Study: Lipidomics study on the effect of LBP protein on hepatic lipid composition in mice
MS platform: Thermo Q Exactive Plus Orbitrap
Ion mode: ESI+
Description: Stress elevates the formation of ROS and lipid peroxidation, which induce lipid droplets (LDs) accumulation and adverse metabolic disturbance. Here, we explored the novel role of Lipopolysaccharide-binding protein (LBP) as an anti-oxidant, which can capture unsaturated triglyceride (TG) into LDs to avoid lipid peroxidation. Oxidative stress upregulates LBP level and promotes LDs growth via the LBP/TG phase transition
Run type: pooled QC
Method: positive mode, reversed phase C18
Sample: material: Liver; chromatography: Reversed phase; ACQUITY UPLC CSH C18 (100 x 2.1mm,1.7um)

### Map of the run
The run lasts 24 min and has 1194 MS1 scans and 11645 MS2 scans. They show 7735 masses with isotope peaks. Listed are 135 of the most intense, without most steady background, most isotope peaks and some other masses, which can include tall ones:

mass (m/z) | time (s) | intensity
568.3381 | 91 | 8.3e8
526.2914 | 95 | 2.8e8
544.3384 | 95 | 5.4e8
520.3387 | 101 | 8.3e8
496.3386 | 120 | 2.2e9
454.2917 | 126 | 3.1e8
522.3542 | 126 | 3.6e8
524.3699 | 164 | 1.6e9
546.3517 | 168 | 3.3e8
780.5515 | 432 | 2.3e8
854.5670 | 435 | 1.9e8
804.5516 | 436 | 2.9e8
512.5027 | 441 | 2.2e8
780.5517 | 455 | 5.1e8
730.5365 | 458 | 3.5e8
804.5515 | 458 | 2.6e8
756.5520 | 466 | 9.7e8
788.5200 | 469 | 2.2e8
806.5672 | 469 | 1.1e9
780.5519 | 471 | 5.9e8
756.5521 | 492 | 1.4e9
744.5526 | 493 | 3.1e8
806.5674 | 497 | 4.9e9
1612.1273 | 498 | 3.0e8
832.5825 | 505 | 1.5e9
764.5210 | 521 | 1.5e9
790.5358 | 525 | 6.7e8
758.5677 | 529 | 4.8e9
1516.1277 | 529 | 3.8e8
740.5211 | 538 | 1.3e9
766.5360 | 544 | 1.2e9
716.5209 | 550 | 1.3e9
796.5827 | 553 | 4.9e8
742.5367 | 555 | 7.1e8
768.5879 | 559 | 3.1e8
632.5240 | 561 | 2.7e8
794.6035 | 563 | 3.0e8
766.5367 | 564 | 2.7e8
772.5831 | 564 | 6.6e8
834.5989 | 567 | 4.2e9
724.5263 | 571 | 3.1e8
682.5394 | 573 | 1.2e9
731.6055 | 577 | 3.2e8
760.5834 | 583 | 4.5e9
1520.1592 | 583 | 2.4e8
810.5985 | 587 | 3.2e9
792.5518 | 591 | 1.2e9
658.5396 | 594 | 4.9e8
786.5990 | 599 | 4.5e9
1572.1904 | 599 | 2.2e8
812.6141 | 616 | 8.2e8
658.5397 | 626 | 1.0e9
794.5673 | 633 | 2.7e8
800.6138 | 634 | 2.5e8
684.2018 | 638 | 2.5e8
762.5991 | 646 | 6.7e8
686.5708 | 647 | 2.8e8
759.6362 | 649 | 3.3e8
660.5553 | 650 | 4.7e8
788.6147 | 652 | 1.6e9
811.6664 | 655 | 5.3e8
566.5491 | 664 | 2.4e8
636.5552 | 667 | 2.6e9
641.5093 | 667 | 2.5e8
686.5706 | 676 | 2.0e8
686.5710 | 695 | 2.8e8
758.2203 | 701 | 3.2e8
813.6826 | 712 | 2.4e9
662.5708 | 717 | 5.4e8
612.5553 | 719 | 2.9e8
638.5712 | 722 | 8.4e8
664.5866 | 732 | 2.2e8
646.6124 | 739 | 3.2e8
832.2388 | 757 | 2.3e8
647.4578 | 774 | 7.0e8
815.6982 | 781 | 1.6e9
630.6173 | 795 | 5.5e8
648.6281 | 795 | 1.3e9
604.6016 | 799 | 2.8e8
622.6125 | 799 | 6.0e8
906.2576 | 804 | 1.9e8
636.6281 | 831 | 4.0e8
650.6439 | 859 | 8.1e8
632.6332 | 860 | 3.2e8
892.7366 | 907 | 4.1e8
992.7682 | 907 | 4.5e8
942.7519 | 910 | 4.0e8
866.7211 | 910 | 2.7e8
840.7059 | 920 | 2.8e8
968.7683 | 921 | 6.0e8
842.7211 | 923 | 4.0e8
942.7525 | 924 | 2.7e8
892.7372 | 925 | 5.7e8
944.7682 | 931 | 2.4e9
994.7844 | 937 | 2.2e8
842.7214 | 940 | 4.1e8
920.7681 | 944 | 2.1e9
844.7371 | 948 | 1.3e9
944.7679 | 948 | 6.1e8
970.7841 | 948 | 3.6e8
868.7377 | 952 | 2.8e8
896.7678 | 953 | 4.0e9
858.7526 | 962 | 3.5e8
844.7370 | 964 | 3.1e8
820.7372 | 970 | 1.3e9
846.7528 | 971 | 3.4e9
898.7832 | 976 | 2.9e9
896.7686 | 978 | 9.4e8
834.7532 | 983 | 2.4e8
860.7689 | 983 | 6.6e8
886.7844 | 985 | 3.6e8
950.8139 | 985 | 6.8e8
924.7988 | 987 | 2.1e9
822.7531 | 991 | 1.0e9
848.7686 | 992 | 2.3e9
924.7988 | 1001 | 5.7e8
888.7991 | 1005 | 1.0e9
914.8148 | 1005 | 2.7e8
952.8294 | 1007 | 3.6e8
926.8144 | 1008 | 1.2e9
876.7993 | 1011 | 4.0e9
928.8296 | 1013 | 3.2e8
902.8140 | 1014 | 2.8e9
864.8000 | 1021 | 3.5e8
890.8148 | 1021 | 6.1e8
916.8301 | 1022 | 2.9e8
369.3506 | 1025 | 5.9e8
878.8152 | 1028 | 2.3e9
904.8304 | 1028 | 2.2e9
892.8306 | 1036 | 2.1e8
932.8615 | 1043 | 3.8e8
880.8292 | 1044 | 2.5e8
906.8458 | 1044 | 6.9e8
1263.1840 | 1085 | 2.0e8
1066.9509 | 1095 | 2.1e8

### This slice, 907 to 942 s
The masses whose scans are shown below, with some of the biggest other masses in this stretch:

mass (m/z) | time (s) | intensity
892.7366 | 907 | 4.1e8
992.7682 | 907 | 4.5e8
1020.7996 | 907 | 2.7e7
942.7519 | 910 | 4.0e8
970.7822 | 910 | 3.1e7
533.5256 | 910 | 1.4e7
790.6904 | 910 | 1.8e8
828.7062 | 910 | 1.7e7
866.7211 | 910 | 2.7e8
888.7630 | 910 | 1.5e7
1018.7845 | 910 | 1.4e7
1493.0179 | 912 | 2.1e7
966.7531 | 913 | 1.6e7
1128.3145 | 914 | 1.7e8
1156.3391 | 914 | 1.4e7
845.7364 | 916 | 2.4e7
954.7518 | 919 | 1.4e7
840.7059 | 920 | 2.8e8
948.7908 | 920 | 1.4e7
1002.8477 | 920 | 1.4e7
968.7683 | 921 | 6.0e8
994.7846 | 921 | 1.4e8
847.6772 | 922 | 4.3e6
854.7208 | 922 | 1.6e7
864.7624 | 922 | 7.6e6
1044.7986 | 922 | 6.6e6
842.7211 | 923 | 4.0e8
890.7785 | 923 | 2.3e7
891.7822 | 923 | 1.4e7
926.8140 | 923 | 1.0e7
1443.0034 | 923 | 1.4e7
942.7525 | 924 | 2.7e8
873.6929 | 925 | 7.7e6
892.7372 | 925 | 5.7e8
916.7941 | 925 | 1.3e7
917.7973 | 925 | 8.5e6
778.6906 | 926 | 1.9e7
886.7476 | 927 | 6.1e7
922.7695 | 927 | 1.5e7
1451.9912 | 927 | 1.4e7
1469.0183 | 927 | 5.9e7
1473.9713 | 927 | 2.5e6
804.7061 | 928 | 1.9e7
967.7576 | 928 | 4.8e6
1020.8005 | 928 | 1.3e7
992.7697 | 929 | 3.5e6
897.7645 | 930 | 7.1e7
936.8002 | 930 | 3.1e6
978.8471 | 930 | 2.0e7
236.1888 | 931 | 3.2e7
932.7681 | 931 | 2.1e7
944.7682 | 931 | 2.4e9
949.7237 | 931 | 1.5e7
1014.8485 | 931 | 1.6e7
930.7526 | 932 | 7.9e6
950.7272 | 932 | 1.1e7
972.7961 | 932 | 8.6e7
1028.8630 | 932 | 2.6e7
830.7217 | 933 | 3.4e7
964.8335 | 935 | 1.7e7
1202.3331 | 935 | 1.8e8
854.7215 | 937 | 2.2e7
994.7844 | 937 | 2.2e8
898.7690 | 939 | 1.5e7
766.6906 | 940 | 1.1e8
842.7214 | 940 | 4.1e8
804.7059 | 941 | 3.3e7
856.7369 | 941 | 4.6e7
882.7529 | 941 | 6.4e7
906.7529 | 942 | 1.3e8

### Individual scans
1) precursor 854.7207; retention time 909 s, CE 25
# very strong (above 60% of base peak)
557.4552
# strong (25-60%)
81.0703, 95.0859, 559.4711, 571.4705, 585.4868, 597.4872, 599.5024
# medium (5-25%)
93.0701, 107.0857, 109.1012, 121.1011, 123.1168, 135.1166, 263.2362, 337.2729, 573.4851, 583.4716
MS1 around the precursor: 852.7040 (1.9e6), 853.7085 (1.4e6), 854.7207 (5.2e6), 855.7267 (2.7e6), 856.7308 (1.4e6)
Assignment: triacylglycerol; TG 51:6; C54H92O6; [M+NH4]+.
Peak assignments: 599.5024: C39H67O4+; 597.4872: C39H65O4+; 585.4868: C38H65O4+; 583.4716: C38H63O4+; 571.4705: C37H63O4+; 559.4711: C36H63O4+; 557.4552: C36H61O4+; 337.2729: C21H37O3+; 135.1166: C10H15+; 123.1168: C9H15+; 121.1011: C9H13+; 109.1012: C8H13+; 107.0857: C8H11+; 95.0859: C7H11+; 93.0701: C7H9+; 81.0703: C6H9+

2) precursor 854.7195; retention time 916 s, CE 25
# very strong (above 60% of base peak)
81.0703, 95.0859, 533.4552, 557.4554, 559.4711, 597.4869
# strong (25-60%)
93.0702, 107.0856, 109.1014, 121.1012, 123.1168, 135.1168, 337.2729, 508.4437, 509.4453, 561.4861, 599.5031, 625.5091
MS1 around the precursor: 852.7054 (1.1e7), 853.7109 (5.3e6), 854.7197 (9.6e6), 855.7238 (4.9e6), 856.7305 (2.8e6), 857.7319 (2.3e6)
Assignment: Composition C54H96NO6+; not identified further. Class: Glycerolipids.
Peak assignments: 625.5091: C40H67NO4+•; 599.5031: C39H67O4+; 597.4869: C39H65O4+; 559.4711: C36H63O4+; 557.4554: C36H61O4+; 533.4552: C34H61O4+; 337.2729: C21H37O3+; 135.1168: C10H15+; 123.1168: C9H15+; 121.1012: C9H13+; 109.1014: C8H13+; 107.0856: C8H11+; 95.0859: C7H11+; 93.0702: C7H9+; 81.0703: C6H9+

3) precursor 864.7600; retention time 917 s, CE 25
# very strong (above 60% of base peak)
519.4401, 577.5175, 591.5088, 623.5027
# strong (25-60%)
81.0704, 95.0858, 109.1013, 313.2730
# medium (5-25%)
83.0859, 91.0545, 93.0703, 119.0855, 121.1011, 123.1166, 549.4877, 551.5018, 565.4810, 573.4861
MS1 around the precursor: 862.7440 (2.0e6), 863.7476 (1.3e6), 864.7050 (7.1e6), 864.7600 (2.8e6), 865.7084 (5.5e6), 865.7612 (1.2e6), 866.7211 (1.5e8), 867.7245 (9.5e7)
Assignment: Composition C53H102NO7+; not identified further. Class: Glycerolipids. This scan alone may not settle the call. The spectrum may be mixed.
Peak assignments: 577.5175: C37H69O4+; 549.4877: C35H65O4+; 519.4401: C33H59O4+; 313.2730: C19H37O3+; 123.1166: C9H15+; 121.1011: C9H13+; 119.0855: C9H11+; 109.1013: C8H13+; 95.0858: C7H11+; 93.0703: C7H9+; 91.0545: C7H7+; 83.0859: C6H11+; 81.0704: C6H9+

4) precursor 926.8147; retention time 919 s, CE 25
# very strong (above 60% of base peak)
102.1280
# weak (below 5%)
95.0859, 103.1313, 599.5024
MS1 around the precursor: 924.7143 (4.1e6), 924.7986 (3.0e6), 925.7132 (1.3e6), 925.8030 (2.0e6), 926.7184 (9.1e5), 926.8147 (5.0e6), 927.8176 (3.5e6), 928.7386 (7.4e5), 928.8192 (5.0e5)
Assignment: Best ion formula, uncertain: C59H108NO6+. Class: Glycerolipids.

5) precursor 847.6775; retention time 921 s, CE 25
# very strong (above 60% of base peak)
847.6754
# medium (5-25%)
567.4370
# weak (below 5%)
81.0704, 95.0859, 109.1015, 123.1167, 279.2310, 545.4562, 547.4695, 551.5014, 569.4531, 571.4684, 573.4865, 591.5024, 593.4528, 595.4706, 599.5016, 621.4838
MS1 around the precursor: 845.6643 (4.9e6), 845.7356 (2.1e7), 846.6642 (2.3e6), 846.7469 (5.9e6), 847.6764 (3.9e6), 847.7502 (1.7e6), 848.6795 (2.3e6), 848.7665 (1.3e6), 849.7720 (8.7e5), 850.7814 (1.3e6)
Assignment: Likely formula C53H92O6 ([M+Na]+, ion C53H92NaO6+). Class: Glycerolipids. This scan alone may not settle the call.
Peak assignments: 847.6754: precursor; 621.4838: C39H66NaO4+; 599.5016: C37H68NaO4+; 593.4528: C37H62NaO4+; 571.4684: C35H64NaO4+; 569.4531: C35H62NaO4+; 567.4370: C35H60NaO4+; 551.5014: C33H68NaO4+; 547.4695: C33H64NaO4+; 279.2310: C16H32NaO2+; 123.1167: C9H15+; 109.1015: C8H13+; 95.0859: C7H11+; 81.0704: C6H9+

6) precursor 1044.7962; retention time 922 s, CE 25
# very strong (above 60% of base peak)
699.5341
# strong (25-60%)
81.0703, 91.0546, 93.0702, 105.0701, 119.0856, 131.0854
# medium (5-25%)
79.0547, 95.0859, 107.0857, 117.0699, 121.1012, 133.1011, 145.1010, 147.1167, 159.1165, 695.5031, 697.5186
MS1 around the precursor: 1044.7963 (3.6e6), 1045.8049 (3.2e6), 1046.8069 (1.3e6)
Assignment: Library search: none. No confident formula. By mass alone: 159.1165 C12H15+, 147.1167 C11H15+, 145.1010 C11H13+, 133.1011 C10H13+, 131.0854 C10H11+, 121.1012 C9H13+, 119.0856 C9H11+, 117.0699 C9H9+, 107.0857 C8H11+, 105.0701 C8H9+, 95.0859 C7H11+, 93.0702 C7H9+, 91.0546 C7H7+, 81.0703 C6H9+, 79.0547 C6H7+. Possible markers: 91.0546 (benzyl or tropylium).

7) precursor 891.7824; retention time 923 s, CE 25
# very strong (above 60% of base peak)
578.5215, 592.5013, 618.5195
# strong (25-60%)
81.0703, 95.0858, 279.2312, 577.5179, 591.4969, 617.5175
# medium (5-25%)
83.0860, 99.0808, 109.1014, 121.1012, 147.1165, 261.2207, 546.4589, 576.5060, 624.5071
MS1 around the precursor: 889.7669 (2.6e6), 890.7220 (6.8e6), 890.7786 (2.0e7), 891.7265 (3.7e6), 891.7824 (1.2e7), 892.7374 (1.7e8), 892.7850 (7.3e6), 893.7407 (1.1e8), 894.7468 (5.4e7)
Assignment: Composition C55H104NO7+; not identified further. Class: Glycerolipids. What was isolated is the M+1 isotope of that ion.

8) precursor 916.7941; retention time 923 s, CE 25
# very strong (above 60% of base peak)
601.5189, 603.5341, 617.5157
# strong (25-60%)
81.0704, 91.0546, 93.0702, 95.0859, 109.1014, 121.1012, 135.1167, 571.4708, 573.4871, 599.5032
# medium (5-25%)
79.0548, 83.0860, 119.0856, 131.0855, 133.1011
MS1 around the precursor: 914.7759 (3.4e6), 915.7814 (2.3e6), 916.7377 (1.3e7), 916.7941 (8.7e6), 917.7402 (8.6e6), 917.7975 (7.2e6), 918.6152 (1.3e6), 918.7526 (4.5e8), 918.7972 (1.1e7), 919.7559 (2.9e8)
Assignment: Best ion formula, uncertain: C57H106NO7+. This scan alone may not settle the call. The spectrum may be mixed.
Peak assignments: 617.5157: C39H69O5+; 603.5341: C39H71O4+; 601.5189: C39H69O4+; 599.5032: C39H67O4+; 573.4871: C37H65O4+; 571.4708: C37H63O4+; 135.1167: C10H15+; 133.1011: C10H13+; 131.0855: C10H11+; 121.1012: C9H13+; 119.0856: C9H11+; 109.1014: C8H13+; 95.0859: C7H11+; 93.0702: C7H9+; 91.0546: C7H7+; 83.0860: C6H11+; 81.0704: C6H9+; 79.0548: C6H7+

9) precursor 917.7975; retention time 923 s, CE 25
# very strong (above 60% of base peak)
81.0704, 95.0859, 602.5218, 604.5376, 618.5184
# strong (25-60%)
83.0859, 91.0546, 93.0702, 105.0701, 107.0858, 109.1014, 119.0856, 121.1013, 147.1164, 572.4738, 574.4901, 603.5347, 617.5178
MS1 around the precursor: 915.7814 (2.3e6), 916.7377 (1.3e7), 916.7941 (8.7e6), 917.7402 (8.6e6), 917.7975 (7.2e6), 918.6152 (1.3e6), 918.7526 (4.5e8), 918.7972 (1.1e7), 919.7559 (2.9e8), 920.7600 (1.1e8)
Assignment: Best ion formula, uncertain: C57H106NO7+. What was isolated is the M+1 isotope of that ion. The spectrum may be mixed.

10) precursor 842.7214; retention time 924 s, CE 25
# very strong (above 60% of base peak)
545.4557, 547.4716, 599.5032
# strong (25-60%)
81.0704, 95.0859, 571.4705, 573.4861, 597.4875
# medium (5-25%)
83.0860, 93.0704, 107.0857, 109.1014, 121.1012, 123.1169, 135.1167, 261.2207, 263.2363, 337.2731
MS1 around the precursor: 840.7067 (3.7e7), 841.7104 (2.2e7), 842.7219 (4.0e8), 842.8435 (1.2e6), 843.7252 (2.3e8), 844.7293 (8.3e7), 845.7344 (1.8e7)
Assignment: Elutes with scan 5, and together they fit one molecule, C53H92O6, as [M+Na]+ there and [M+NH4]+ here. Lipid: TG 50:5 (C53H92O6, [M+NH4]+).
Peak assignments: 599.5032: C39H67O4+; 597.4875: C39H65O4+; 573.4861: C37H65O4+; 571.4705: C37H63O4+; 547.4716: C35H63O4+; 545.4557: C35H61O4+; 337.2731: C21H37O3+; 263.2363: C18H31O+; 261.2207: C18H29O+; 135.1167: C10H15+; 123.1169: C9H15+; 121.1012: C9H13+; 109.1014: C8H13+; 107.0857: C8H11+; 95.0859: C7H11+; 93.0704: C7H9+; 83.0860: C6H11+; 81.0704: C6H9+

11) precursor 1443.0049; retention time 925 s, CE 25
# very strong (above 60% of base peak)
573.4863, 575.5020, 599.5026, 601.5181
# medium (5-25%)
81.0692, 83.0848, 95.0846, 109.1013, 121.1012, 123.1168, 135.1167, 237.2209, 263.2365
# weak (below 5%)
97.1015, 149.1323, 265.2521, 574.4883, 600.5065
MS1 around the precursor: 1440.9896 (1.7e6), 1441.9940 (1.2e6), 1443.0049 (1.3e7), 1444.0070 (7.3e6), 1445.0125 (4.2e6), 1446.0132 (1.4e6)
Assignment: Composition C79H146NO17P2+; not identified further. Much of the strong signal is not assigned to this ion.

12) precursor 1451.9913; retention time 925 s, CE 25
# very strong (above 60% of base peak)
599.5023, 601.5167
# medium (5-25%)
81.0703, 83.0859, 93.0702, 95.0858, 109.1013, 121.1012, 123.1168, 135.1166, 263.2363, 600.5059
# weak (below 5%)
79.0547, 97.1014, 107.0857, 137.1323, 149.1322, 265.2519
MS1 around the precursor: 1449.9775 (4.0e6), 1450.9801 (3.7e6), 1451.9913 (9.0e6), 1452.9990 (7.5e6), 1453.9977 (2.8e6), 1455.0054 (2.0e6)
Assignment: Composition C81H145O17P2+; not identified further. Much of the strong signal is not assigned to this ion.

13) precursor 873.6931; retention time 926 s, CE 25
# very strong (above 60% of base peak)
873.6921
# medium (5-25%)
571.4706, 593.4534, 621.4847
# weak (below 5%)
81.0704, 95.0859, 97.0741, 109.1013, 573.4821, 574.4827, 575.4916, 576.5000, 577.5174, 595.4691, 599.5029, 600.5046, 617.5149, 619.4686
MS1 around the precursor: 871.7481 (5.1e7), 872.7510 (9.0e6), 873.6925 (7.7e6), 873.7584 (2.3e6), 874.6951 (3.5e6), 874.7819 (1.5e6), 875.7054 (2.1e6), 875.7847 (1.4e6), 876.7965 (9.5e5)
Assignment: Best ion formula, uncertain: C55H94NaO6+.
Peak assignments: 873.6921: precursor; 621.4847: C39H66NaO4+; 619.4686: C39H64NaO4+; 595.4691: C37H64NaO4+; 593.4534: C37H62NaO4+; 109.1013: C8H13+; 95.0859: C7H11+; 81.0704: C6H9+

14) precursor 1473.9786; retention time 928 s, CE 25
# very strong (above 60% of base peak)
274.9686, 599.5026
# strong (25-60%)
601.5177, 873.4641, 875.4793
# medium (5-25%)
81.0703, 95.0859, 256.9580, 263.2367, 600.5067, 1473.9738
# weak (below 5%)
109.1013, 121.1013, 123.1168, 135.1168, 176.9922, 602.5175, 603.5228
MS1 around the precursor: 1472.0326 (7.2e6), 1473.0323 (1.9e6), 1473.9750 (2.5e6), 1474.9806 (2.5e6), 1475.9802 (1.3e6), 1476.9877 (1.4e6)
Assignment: Elutes with scan 12, and the two masses fit one molecule, C81H144O17P2, as [M+H]+ there and [M+Na]+ here. Probably CL 72:7, C81H144O17P2, as [M+Na]+. Much of the strong signal is not assigned to this ion.

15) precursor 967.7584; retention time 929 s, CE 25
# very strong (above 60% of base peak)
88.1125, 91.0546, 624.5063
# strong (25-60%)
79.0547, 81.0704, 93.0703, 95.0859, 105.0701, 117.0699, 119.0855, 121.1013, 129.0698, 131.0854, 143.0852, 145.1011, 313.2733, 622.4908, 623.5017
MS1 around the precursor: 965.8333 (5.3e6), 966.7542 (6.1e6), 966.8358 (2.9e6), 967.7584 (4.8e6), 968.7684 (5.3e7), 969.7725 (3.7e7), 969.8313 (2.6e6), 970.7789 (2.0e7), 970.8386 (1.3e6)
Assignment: Composition C63H100NO6+; not identified further. Class: Glycerolipids. What was isolated is the M+1 isotope of that ion.

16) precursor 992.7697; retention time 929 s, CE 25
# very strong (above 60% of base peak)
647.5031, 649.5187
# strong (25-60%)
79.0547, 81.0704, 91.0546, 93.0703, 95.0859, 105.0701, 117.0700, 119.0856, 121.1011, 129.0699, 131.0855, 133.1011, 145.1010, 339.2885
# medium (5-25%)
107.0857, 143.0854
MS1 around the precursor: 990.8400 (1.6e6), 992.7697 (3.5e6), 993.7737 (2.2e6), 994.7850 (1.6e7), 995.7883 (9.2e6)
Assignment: Likely formula C65H98O6 ([M+NH4]+, ion C65H102NO6+). Class: Glycerolipids.
Peak assignments: 649.5187: C43H69O4+; 647.5031: C43H67O4+; 339.2885: C21H39O3+; 145.1010: C11H13+; 143.0854: C11H11+; 133.1011: C10H13+; 131.0855: C10H11+; 129.0699: C10H9+; 121.1011: C9H13+; 119.0856: C9H11+; 117.0700: C9H9+; 107.0857: C8H11+; 105.0701: C8H9+; 95.0859: C7H11+; 93.0703: C7H9+; 91.0546: C7H7+; 81.0704: C6H9+; 79.0547: C6H7+

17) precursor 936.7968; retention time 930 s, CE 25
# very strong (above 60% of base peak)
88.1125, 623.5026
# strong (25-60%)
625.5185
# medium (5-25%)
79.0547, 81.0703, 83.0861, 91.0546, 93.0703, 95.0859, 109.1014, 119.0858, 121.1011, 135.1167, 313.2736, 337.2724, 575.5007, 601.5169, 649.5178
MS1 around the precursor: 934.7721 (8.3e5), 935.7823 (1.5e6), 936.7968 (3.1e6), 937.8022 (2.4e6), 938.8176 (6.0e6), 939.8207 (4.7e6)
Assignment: Precursor ion composition C60H106NO6+; no structure assigned.
Peak assignments: 649.5178: C43H69O4+; 625.5185: C41H69O4+; 623.5026: C41H67O4+; 313.2736: C19H37O3+; 135.1167: C10H15+; 121.1011: C9H13+; 119.0858: C9H11+; 109.1014: C8H13+; 95.0859: C7H11+; 93.0703: C7H9+; 91.0546: C7H7+; 88.1125: C5H14N+; 83.0861: C6H11+; 81.0703: C6H9+; 79.0547: C6H7+

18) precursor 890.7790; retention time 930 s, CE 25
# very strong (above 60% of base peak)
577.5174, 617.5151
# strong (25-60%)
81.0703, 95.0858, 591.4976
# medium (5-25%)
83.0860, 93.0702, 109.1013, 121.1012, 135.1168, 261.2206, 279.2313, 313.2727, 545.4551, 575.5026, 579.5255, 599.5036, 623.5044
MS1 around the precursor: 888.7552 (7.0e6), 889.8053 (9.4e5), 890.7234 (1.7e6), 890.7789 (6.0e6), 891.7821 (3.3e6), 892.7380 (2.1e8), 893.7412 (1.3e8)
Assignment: Best ion formula, uncertain: C55H104NO7+.
Peak assignments: 617.5151: C39H69O5+; 591.4976: C37H67O5+; 577.5174: C37H69O4+; 575.5026: C37H67O4+; 545.4551: C35H61O4+; 279.2313: C18H31O2+; 261.2206: C18H29O+; 135.1168: C10H15+; 121.1012: C9H13+; 109.1013: C8H13+; 95.0858: C7H11+; 93.0702: C7H9+; 83.0860: C6H11+; 81.0703: C6H9+

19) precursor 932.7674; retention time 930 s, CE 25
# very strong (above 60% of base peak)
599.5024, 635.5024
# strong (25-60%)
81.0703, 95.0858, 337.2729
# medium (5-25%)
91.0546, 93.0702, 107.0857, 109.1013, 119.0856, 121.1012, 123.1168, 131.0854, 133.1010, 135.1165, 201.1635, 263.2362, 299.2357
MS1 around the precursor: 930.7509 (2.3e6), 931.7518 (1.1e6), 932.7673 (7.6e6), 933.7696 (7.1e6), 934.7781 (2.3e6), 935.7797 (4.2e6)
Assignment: Lipid: TG 57:9 (C60H98O6, [M+NH4]+).
Peak assignments: 635.5024: C42H67O4+; 599.5024: C39H67O4+; 337.2729: C21H37O3+; 263.2362: C18H31O+; 201.1635: C15H21+; 135.1165: C10H15+; 133.1010: C10H13+; 131.0854: C10H11+; 123.1168: C9H15+; 121.1012: C9H13+; 119.0856: C9H11+; 109.1013: C8H13+; 107.0857: C8H11+; 95.0858: C7H11+; 93.0702: C7H9+; 91.0546: C7H7+; 81.0703: C6H9+

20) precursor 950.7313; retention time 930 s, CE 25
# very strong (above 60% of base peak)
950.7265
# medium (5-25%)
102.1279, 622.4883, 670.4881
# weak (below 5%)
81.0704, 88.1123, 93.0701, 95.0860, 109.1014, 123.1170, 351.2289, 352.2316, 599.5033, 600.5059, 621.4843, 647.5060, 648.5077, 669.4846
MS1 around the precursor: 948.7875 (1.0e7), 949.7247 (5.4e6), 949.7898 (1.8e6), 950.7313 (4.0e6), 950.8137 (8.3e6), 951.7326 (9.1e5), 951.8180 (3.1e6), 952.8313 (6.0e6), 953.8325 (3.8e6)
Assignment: Composition C61H98NaO6+; not identified further. What was isolated is the M+1 isotope of that ion. The spectrum may be mixed.

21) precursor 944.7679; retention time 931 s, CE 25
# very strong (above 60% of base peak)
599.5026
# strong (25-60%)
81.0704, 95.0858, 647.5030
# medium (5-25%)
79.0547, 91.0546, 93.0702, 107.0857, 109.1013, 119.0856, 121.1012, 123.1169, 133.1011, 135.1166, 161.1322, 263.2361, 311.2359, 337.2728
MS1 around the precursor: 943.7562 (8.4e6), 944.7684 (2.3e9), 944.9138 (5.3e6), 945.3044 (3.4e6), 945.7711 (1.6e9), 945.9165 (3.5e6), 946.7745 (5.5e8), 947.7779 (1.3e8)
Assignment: Lipid: TG 58:10 (C61H98O6, [M+NH4]+).
Peak assignments: 647.5030: C43H67O4+; 599.5026: C39H67O4+; 337.2728: C21H37O3+; 161.1322: C12H17+; 135.1166: C10H15+; 133.1011: C10H13+; 123.1169: C9H15+; 121.1012: C9H13+; 119.0856: C9H11+; 109.1013: C8H13+; 107.0857: C8H11+; 95.0858: C7H11+; 93.0702: C7H9+; 91.0546: C7H7+; 81.0704: C6H9+; 79.0547: C6H7+

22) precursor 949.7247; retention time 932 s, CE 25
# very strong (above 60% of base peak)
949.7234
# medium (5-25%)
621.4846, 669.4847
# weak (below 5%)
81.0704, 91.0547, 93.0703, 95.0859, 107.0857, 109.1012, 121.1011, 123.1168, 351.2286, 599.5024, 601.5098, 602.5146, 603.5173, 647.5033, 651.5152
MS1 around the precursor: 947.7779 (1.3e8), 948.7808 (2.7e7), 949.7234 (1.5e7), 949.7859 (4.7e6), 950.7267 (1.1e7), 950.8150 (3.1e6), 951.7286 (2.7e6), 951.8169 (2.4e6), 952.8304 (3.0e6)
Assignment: Appears at about the same time as scan 21, and together they fit one molecule, C61H98O6, as [M+NH4]+ there and [M+Na]+ here. So this ion is probably C61H98NaO6+.
Peak assignments: 949.7234: precursor; 669.4847: C43H66NaO4+; 621.4846: C39H66NaO4+; 603.5173: C42H67O2+; 351.2286: C22H32NaO2+; 123.1168: C9H15+; 121.1011: C9H13+; 109.1012: C8H13+; 107.0857: C8H11+; 95.0859: C7H11+; 93.0703: C7H9+; 91.0547: C7H7+; 81.0704: C6H9+

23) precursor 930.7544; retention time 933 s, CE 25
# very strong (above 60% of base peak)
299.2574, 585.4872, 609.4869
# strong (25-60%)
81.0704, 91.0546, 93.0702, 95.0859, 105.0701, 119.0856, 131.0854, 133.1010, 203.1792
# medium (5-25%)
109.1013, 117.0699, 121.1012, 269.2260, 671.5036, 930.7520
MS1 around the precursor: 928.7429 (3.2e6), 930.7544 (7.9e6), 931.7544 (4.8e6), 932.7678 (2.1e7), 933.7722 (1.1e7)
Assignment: [M+NH4]+ of TG 57:10, C60H96O6 (rule-based lipid annotation). Only the total of carbons and double bonds is known.
Peak assignments: 930.7520: precursor; 671.5036: C45H67O4+; 609.4869: C40H65O4+; 585.4872: C38H65O4+; 299.2574: C18H35O3+; 269.2260: C20H29+; 203.1792: C15H23+; 133.1010: C10H13+; 131.0854: C10H11+; 121.1012: C9H13+; 119.0856: C9H11+; 117.0699: C9H9+; 109.1013: C8H13+; 105.0701: C8H9+; 95.0859: C7H11+; 93.0702: C7H9+; 91.0546: C7H7+; 81.0704: C6H9+

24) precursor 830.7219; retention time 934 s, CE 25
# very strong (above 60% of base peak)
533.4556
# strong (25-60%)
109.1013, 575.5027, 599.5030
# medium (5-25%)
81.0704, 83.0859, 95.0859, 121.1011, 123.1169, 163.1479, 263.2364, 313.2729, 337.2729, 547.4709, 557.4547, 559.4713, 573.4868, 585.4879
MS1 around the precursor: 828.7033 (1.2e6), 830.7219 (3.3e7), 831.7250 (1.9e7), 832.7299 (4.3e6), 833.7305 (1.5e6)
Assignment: Lipid: TG 49:4 (C52H92O6, [M+NH4]+). Only the total of carbons and double bonds is known.
Peak assignments: 599.5030: C39H67O4+; 585.4879: C38H65O4+; 575.5027: C37H67O4+; 573.4868: C37H65O4+; 559.4713: C36H63O4+; 547.4709: C35H63O4+; 533.4556: C34H61O4+; 337.2729: C21H37O3+; 313.2729: C19H37O3+; 263.2364: C18H31O+; 163.1479: C12H19+; 123.1169: C9H15+; 121.1011: C9H13+; 109.1013: C8H13+; 95.0859: C7H11+; 83.0859: C6H11+; 81.0704: C6H9+

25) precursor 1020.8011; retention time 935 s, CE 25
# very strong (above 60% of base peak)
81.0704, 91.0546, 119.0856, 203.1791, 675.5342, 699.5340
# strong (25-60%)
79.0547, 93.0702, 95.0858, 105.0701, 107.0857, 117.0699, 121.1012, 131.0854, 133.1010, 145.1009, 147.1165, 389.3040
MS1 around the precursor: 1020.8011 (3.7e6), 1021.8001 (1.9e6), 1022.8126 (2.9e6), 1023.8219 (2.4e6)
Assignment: Likely formula C67H102O6 ([M+NH4]+, ion C67H106NO6+). Class: Glycerolipids.
Peak assignments: 699.5340: C47H71O4+; 675.5342: C45H71O4+; 389.3040: C25H41O3+; 203.1791: C15H23+; 147.1165: C11H15+; 145.1009: C11H13+; 133.1010: C10H13+; 131.0854: C10H11+; 121.1012: C9H13+; 119.0856: C9H11+; 117.0699: C9H9+; 107.0857: C8H11+; 105.0701: C8H9+; 95.0858: C7H11+; 93.0702: C7H9+; 91.0546: C7H7+; 81.0704: C6H9+; 79.0547: C6H7+

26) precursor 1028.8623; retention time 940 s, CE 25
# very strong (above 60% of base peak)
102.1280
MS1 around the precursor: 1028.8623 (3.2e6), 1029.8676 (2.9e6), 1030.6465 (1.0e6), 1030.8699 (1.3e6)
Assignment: Best ion formula, uncertain: C67H114NO6+. This scan alone may not settle the call.

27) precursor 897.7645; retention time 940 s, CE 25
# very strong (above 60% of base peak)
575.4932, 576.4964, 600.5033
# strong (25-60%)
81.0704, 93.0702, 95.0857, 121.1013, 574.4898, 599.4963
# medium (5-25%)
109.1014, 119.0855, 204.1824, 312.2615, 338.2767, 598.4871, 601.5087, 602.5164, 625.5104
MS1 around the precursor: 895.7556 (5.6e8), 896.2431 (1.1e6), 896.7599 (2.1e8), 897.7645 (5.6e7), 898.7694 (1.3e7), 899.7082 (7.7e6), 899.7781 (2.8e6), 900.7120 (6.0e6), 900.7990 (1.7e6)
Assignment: Composition C56H101N2O6+; not identified further. This ion alone may not settle the call.
Peak assignments: 602.5164: C38H68NO4+; 575.4932: C36H65NO4+•; 121.1013: C9H13+; 119.0855: C9H11+; 109.1014: C8H13+; 95.0857: C7H11+; 93.0702: C7H9+; 81.0704: C6H9+

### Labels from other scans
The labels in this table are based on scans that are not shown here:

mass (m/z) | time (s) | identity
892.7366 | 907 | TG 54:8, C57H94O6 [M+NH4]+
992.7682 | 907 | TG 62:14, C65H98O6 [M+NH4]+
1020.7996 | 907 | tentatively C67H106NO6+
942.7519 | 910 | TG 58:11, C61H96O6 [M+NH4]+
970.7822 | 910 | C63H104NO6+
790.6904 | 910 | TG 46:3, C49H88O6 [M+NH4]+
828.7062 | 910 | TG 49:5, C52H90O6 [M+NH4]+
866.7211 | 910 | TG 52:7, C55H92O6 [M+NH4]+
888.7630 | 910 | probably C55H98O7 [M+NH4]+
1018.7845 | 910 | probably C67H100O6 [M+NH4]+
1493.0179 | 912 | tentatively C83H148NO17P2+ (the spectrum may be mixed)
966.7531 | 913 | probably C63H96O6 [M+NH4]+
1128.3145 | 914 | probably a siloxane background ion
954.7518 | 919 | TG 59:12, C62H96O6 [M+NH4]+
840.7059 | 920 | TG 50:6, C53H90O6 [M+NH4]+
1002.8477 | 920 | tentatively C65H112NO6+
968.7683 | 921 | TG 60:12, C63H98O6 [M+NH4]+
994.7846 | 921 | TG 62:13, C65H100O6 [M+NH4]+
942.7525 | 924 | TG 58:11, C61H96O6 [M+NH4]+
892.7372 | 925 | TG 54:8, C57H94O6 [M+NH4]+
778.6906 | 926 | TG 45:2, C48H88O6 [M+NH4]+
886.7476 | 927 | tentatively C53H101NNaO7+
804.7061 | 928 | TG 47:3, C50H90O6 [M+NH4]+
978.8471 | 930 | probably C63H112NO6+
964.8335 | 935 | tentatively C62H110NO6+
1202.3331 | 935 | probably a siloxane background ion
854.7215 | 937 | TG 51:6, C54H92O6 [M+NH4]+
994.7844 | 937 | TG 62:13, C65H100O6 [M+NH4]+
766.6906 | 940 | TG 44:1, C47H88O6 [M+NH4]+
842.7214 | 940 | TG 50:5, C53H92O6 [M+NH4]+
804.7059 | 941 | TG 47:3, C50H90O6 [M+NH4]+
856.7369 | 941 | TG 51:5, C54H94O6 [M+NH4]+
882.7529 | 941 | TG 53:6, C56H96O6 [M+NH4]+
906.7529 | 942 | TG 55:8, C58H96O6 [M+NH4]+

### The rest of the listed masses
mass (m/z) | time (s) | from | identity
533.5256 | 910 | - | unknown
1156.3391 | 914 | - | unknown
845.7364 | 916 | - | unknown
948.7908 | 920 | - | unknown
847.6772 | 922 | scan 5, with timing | probably [M+Na]+ of the molecule that gives 842.7211 (TG 50:5)
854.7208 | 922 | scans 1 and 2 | TG 51:6, C54H92O6 [M+NH4]+
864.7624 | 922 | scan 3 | probably C53H102NO7+ (the spectrum may be mixed)
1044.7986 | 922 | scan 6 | unknown
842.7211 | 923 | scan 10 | TG 50:5, C53H92O6 [M+NH4]+
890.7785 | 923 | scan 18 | tentatively C55H104NO7+
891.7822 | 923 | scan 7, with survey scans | probably an isotope peak of 890.7785
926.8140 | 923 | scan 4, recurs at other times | tentatively C59H108NO6+ (perhaps background, or a peak's tail)
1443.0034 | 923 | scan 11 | probably C79H146NO17P2+ (the spectrum may be mixed)
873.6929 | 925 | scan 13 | tentatively C55H94NaO6+
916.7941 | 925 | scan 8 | tentatively C57H106NO7+ (the spectrum may be mixed)
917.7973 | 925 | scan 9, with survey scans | probably an isotope peak of 916.7941
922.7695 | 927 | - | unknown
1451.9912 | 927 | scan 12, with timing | probably [M+H]+ of the molecule that gives 1473.9713 (likely CL 72:7)
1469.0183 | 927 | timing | probably [M+NH4]+ of the molecule that gives 1473.9713 (likely CL 72:7)
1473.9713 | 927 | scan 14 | likely CL 72:7, C81H144O17P2 [M+Na]+ (the spectrum may be mixed)
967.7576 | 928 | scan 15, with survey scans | probably an isotope peak of 966.7537
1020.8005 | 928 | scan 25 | probably C67H102O6 [M+NH4]+
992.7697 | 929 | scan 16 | probably C65H98O6 [M+NH4]+
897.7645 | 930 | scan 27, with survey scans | probably an isotope peak of 894.7523, and not the ion that its scan alone suggests
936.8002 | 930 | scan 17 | C60H106NO6+
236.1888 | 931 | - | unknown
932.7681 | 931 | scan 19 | TG 57:9, C60H98O6 [M+NH4]+
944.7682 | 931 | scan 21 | TG 58:10, C61H98O6 [M+NH4]+
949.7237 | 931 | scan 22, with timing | probably [M+Na]+ of the molecule that gives 944.7682 (TG 58:10)
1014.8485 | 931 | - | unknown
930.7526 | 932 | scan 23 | TG 57:10, C60H96O6 [M+NH4]+
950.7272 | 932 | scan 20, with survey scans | probably an isotope peak of 949.7237
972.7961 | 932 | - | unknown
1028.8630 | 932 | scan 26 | tentatively C67H114NO6+
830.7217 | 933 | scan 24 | TG 49:4, C52H92O6 [M+NH4]+
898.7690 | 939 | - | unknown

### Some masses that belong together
- At 923 s, 2 masses probably come from one molecule, TG 50:5 (C53H92O6): 842.7211 [M+NH4]+ and 847.6772 [M+Na]+.
- At 927 s, 3 masses probably come from one molecule, likely CL 72:7 (C81H144O17P2): 1473.9713 [M+Na]+, 1451.9912 [M+H]+ and 1469.0183 [M+NH4]+.
- At 931 s, 2 masses probably come from one molecule, TG 58:10 (C61H98O6): 944.7682 [M+NH4]+ and 949.7237 [M+Na]+.